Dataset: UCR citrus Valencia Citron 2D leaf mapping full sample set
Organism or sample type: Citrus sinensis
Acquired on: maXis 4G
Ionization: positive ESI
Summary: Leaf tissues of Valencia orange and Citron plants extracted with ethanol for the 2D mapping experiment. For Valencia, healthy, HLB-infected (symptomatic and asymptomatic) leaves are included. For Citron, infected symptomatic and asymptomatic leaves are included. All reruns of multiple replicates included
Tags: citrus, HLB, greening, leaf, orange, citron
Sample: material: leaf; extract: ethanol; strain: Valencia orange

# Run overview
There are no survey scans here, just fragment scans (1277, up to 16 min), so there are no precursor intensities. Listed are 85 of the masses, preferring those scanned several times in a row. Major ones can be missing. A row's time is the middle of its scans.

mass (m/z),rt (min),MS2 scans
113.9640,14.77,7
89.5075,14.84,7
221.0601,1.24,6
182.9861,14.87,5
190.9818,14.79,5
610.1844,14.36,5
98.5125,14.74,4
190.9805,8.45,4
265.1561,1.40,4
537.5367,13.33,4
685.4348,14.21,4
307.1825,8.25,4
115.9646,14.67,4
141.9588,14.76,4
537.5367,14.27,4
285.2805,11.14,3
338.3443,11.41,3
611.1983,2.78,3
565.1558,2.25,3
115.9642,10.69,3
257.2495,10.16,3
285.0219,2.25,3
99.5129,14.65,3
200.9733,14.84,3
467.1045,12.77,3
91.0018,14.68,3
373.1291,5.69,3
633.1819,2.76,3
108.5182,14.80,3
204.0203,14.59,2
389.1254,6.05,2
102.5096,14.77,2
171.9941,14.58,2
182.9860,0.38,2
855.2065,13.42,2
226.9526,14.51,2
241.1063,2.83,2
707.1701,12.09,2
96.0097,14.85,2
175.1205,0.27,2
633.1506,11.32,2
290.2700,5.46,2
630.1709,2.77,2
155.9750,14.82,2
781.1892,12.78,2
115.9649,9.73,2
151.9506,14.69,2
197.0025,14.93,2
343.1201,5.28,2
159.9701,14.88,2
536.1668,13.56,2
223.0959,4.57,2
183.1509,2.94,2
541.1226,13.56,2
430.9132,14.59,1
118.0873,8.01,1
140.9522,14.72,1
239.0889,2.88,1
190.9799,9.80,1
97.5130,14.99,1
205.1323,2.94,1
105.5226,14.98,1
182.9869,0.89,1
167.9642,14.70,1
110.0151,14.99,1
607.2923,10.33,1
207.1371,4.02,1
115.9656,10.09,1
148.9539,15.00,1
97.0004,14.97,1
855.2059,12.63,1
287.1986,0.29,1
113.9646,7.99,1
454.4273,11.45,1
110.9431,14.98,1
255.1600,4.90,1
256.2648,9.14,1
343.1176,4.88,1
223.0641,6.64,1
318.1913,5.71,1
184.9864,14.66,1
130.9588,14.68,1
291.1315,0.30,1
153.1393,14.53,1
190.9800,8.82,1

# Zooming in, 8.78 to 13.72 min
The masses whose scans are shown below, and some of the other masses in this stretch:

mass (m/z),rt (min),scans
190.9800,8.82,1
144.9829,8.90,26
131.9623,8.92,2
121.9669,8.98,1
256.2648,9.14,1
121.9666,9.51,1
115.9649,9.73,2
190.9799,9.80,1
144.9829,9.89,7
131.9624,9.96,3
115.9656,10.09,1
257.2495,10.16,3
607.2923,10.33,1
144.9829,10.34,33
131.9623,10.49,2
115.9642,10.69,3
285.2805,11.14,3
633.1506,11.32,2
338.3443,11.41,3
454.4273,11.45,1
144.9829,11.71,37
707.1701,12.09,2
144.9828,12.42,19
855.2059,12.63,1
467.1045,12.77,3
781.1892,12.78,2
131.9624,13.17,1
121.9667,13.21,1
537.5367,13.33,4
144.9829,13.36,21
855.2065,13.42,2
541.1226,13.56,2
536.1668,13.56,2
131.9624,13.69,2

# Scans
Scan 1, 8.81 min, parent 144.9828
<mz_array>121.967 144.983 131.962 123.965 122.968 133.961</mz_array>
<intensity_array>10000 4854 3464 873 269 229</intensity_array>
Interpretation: Best ion formula, uncertain: C2H7ClO3P+. This scan alone may not settle the call. Some main peaks are unassigned, so the spectrum may be mixed.

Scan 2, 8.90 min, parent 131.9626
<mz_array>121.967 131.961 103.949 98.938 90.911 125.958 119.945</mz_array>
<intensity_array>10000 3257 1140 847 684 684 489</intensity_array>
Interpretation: Likely inorganic or metal-containing ion. Confidence 0.80.

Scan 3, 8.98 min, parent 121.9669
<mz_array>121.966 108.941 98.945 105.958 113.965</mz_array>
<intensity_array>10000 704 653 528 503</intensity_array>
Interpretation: Likely inorganic or metal-containing ion. This scan alone may not settle the call. Confidence 0.74.

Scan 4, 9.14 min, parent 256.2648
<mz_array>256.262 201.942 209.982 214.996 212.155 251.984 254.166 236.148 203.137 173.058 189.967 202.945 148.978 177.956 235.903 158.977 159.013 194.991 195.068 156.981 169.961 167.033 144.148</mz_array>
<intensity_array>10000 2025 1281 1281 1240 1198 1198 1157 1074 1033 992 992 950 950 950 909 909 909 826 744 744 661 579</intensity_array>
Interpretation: The ion is C16H34NO+. This scan alone may not settle the call. Some main peaks are unassigned, so the spectrum may be mixed.

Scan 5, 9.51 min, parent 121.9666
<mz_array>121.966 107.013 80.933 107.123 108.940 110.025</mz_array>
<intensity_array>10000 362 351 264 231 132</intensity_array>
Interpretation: Likely inorganic or metal-containing ion. This scan alone may not settle the call. Confidence 0.71.

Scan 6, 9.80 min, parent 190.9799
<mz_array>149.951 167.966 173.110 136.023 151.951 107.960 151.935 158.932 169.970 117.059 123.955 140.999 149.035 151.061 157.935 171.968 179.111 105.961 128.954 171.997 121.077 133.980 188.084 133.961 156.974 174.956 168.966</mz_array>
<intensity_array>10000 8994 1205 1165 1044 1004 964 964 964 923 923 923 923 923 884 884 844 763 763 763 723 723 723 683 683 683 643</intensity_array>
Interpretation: Likely inorganic or metal-containing ion. This scan alone may not settle the call. Confidence 0.78.

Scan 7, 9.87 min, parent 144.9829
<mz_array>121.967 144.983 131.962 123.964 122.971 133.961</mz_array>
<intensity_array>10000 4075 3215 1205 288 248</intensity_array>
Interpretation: Best ion formula, uncertain: C5H2N2NaS+. This scan alone may not settle the call. Some main peaks are unassigned, so the spectrum may be mixed.

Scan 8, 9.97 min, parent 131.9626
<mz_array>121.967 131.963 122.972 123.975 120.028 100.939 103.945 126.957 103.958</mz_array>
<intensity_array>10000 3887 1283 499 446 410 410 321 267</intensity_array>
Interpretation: Likely inorganic or metal-containing ion. Confidence 0.80.

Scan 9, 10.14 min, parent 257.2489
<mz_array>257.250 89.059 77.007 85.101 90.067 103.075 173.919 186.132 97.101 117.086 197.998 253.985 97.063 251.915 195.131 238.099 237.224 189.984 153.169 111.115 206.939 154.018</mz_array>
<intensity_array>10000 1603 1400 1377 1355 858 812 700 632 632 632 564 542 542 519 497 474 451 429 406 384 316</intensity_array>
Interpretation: No formula scored well. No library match.

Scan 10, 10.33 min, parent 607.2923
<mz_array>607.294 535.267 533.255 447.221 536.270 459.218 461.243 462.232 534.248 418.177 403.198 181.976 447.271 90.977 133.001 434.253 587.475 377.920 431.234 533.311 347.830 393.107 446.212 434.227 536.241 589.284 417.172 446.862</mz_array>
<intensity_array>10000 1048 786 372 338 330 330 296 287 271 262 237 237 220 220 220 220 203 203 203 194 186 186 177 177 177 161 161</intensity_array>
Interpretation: Best ion formula, uncertain: C36H39N4O5+. This scan alone may not settle the call. Confidence 0.77.
Assigned peaks:
- m/z 417.172 C27H21N4O+
- m/z 446.212 C31H28NO2+
- m/z 533.255 C33H33N4O3+ (loss of C3H6O2)
- m/z 535.267 C33H35N4O3+ (loss of C3H4O2)
- m/z 536.241 C34H34NO5+ (loss of C2H5N3)
- m/z 607.294 precursor
Possible structures for C36H38N4O5 [M+H]+ (probability):
- C=CC1=C(C)C2=NC1=CC1=NC(=CC3=NC(=Cc4[nH]c(c(=C(C)O)c4C)=C2)C(C)=C3CCC(=O)OC)C(CCC(=O)OC)=C1C: 0.15
- C=CC1=C(C)C2=NC1=Cc1[nH]c(c(=C(C)O)c1C)=CC1=NC(=CC3=NC(=C2)C(C)=C3CCC(=O)OC)C(CCC(=O)OC)=C1C: 0.13
- C=Cc1c(C)c2cc3[nH]c(c(C)c3C=C)c(=O)c3nc(cc4[nH]c(cc1[nH]2)c(C)c4CCC(=O)OC)C(CCC(=O)OC)=C3C: 0.08
- C=Cc1c(C)c2cc3nc(cc4[nH]c(cc5nc(cc1[nH]2)C1(C)OC51C=C)c(C)c4CCC(=O)OC)C(CCC(=O)OC)=C3C: 0.07
- C=CC1=C(C)C2=NC1=CC1=C(O)C(C)(C=C)C(=CC3=NC(=CC4=NC(=C2)C(C)=C4CCC(=O)OC)C(CCC(=O)OC)=C3C)N1: 0.04
- something else: 0.53

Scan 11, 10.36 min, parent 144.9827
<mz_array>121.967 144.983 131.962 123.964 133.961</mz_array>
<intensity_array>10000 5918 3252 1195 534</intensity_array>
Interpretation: Best ion formula, uncertain: C5H2N2NaS+. This scan alone may not settle the call. Some main peaks are unassigned, so the spectrum may be mixed.

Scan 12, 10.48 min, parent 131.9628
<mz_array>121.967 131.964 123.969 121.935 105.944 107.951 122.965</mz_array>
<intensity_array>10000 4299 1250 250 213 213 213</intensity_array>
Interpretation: Likely inorganic or metal-containing ion. This scan alone may not settle the call. Confidence 0.74.

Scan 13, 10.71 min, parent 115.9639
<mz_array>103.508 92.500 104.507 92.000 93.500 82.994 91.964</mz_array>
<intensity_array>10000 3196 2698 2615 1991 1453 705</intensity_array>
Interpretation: Likely inorganic or metal-containing ion. This scan alone may not settle the call. Confidence 0.71.

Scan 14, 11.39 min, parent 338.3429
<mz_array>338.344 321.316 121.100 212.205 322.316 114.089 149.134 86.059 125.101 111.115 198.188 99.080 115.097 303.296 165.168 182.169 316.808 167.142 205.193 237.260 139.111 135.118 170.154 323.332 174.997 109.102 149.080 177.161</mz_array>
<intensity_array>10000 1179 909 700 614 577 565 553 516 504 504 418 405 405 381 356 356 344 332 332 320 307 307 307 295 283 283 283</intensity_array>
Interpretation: Probably FA 22:1 amide, C22H43NO, as [M+H]+.

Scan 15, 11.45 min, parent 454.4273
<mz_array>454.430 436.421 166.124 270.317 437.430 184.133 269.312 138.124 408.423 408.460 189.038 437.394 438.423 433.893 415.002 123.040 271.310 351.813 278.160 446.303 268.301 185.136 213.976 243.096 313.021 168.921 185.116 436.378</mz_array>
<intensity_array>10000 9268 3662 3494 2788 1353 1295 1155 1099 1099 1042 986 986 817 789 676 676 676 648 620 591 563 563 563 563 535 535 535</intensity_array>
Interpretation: Mass differences fit CH2O2 to 408.423. No formula scored well. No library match.

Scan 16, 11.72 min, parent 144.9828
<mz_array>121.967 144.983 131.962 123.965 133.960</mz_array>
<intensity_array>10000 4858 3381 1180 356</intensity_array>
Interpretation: Best ion formula, uncertain: C2H7ClO3P+. This scan alone may not settle the call. Some main peaks are unassigned, so the spectrum may be mixed.

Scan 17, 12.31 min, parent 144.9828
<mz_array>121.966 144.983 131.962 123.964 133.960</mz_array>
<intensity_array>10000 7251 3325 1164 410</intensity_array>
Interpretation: Best ion formula, uncertain: C5H2N2NaS+. This scan alone may not settle the call. Some main peaks are unassigned, so the spectrum may be mixed.

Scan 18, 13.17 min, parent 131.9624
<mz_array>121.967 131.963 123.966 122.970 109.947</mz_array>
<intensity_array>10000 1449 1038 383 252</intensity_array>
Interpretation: Likely inorganic or metal-containing ion. This scan alone may not settle the call. Confidence 0.77.

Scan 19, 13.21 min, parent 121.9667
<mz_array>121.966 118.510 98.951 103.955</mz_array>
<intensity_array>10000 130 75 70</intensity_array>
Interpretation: Likely inorganic or metal-containing ion. This scan alone may not settle the call. Confidence 0.77.

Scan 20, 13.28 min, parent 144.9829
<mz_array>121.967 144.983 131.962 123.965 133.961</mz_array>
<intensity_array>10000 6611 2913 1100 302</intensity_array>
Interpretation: Likely inorganic or metal-containing ion. This scan alone may not settle the call. Confidence 0.62.

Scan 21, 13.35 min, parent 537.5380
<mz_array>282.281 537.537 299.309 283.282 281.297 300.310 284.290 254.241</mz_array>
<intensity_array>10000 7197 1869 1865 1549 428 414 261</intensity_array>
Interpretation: The ion is C34H69N2O2+. This scan alone may not settle the call.

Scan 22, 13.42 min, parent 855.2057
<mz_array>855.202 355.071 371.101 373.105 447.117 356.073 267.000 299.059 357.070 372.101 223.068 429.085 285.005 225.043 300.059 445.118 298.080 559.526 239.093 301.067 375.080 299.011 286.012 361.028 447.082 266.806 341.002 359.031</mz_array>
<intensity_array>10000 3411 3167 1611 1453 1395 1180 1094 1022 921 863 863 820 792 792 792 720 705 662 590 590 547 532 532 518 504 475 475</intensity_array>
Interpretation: Best ion formula, uncertain: C42H40NaO18+. This scan alone may not settle the call. Confidence 0.77.
Assigned peaks:
- m/z 267.000 C7H7O11+
- m/z 301.067 C14H14NaO6+
- m/z 371.101 C25H16NaO2+
- m/z 855.202 precursor

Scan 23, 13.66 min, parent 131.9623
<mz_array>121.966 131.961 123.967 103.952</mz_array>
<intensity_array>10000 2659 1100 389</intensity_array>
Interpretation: Likely inorganic or metal-containing ion. Confidence 0.80.

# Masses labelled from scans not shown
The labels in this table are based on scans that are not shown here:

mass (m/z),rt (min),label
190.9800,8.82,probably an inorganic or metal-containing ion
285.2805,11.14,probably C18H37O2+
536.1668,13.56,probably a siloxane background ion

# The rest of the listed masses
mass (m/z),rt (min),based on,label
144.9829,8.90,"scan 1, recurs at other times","tentatively C2H7ClO3P+ (the spectrum may be mixed) (perhaps background, or a peak's tail)"
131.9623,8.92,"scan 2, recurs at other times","probably an inorganic or metal-containing ion (perhaps background, or a peak's tail)"
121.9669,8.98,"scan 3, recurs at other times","probably an inorganic or metal-containing ion (perhaps background, or a peak's tail)"
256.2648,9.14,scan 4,probably C16H34NO+ (the spectrum may be mixed)
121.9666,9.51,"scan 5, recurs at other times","probably an inorganic or metal-containing ion (perhaps background, or a peak's tail)"
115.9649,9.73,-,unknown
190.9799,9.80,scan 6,probably an inorganic or metal-containing ion
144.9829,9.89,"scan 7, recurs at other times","tentatively C5H2N2NaS+ (the spectrum may be mixed) (perhaps background, or a peak's tail)"
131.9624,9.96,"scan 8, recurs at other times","probably an inorganic or metal-containing ion (perhaps background, or a peak's tail)"
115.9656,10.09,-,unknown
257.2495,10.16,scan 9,unknown
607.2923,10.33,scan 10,tentatively C36H39N4O5+
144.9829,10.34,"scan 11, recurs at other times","tentatively C5H2N2NaS+ (the spectrum may be mixed) (perhaps background, or a peak's tail)"
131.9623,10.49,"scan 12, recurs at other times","probably an inorganic or metal-containing ion (perhaps background, or a peak's tail)"
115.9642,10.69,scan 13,probably an inorganic or metal-containing ion
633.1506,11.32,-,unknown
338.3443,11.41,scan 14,"likely FA 22:1 amide, C22H43NO [M+H]+, usually a lab contaminant"
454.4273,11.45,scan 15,unknown
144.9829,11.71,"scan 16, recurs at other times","tentatively C2H7ClO3P+ (the spectrum may be mixed) (perhaps background, or a peak's tail)"
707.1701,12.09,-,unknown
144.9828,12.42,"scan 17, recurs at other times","tentatively C5H2N2NaS+ (the spectrum may be mixed) (perhaps background, or a peak's tail)"
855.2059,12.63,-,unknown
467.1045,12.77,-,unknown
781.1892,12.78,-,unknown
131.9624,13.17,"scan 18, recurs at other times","probably an inorganic or metal-containing ion (perhaps background, or a peak's tail)"
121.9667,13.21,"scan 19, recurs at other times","probably an inorganic or metal-containing ion (perhaps background, or a peak's tail)"
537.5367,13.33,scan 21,probably C34H69N2O2+
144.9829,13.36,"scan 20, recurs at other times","probably an inorganic or metal-containing ion (perhaps background, or a peak's tail)"
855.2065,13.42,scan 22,tentatively C42H40NaO18+
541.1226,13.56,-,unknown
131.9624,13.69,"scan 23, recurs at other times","probably an inorganic or metal-containing ion (perhaps background, or a peak's tail)"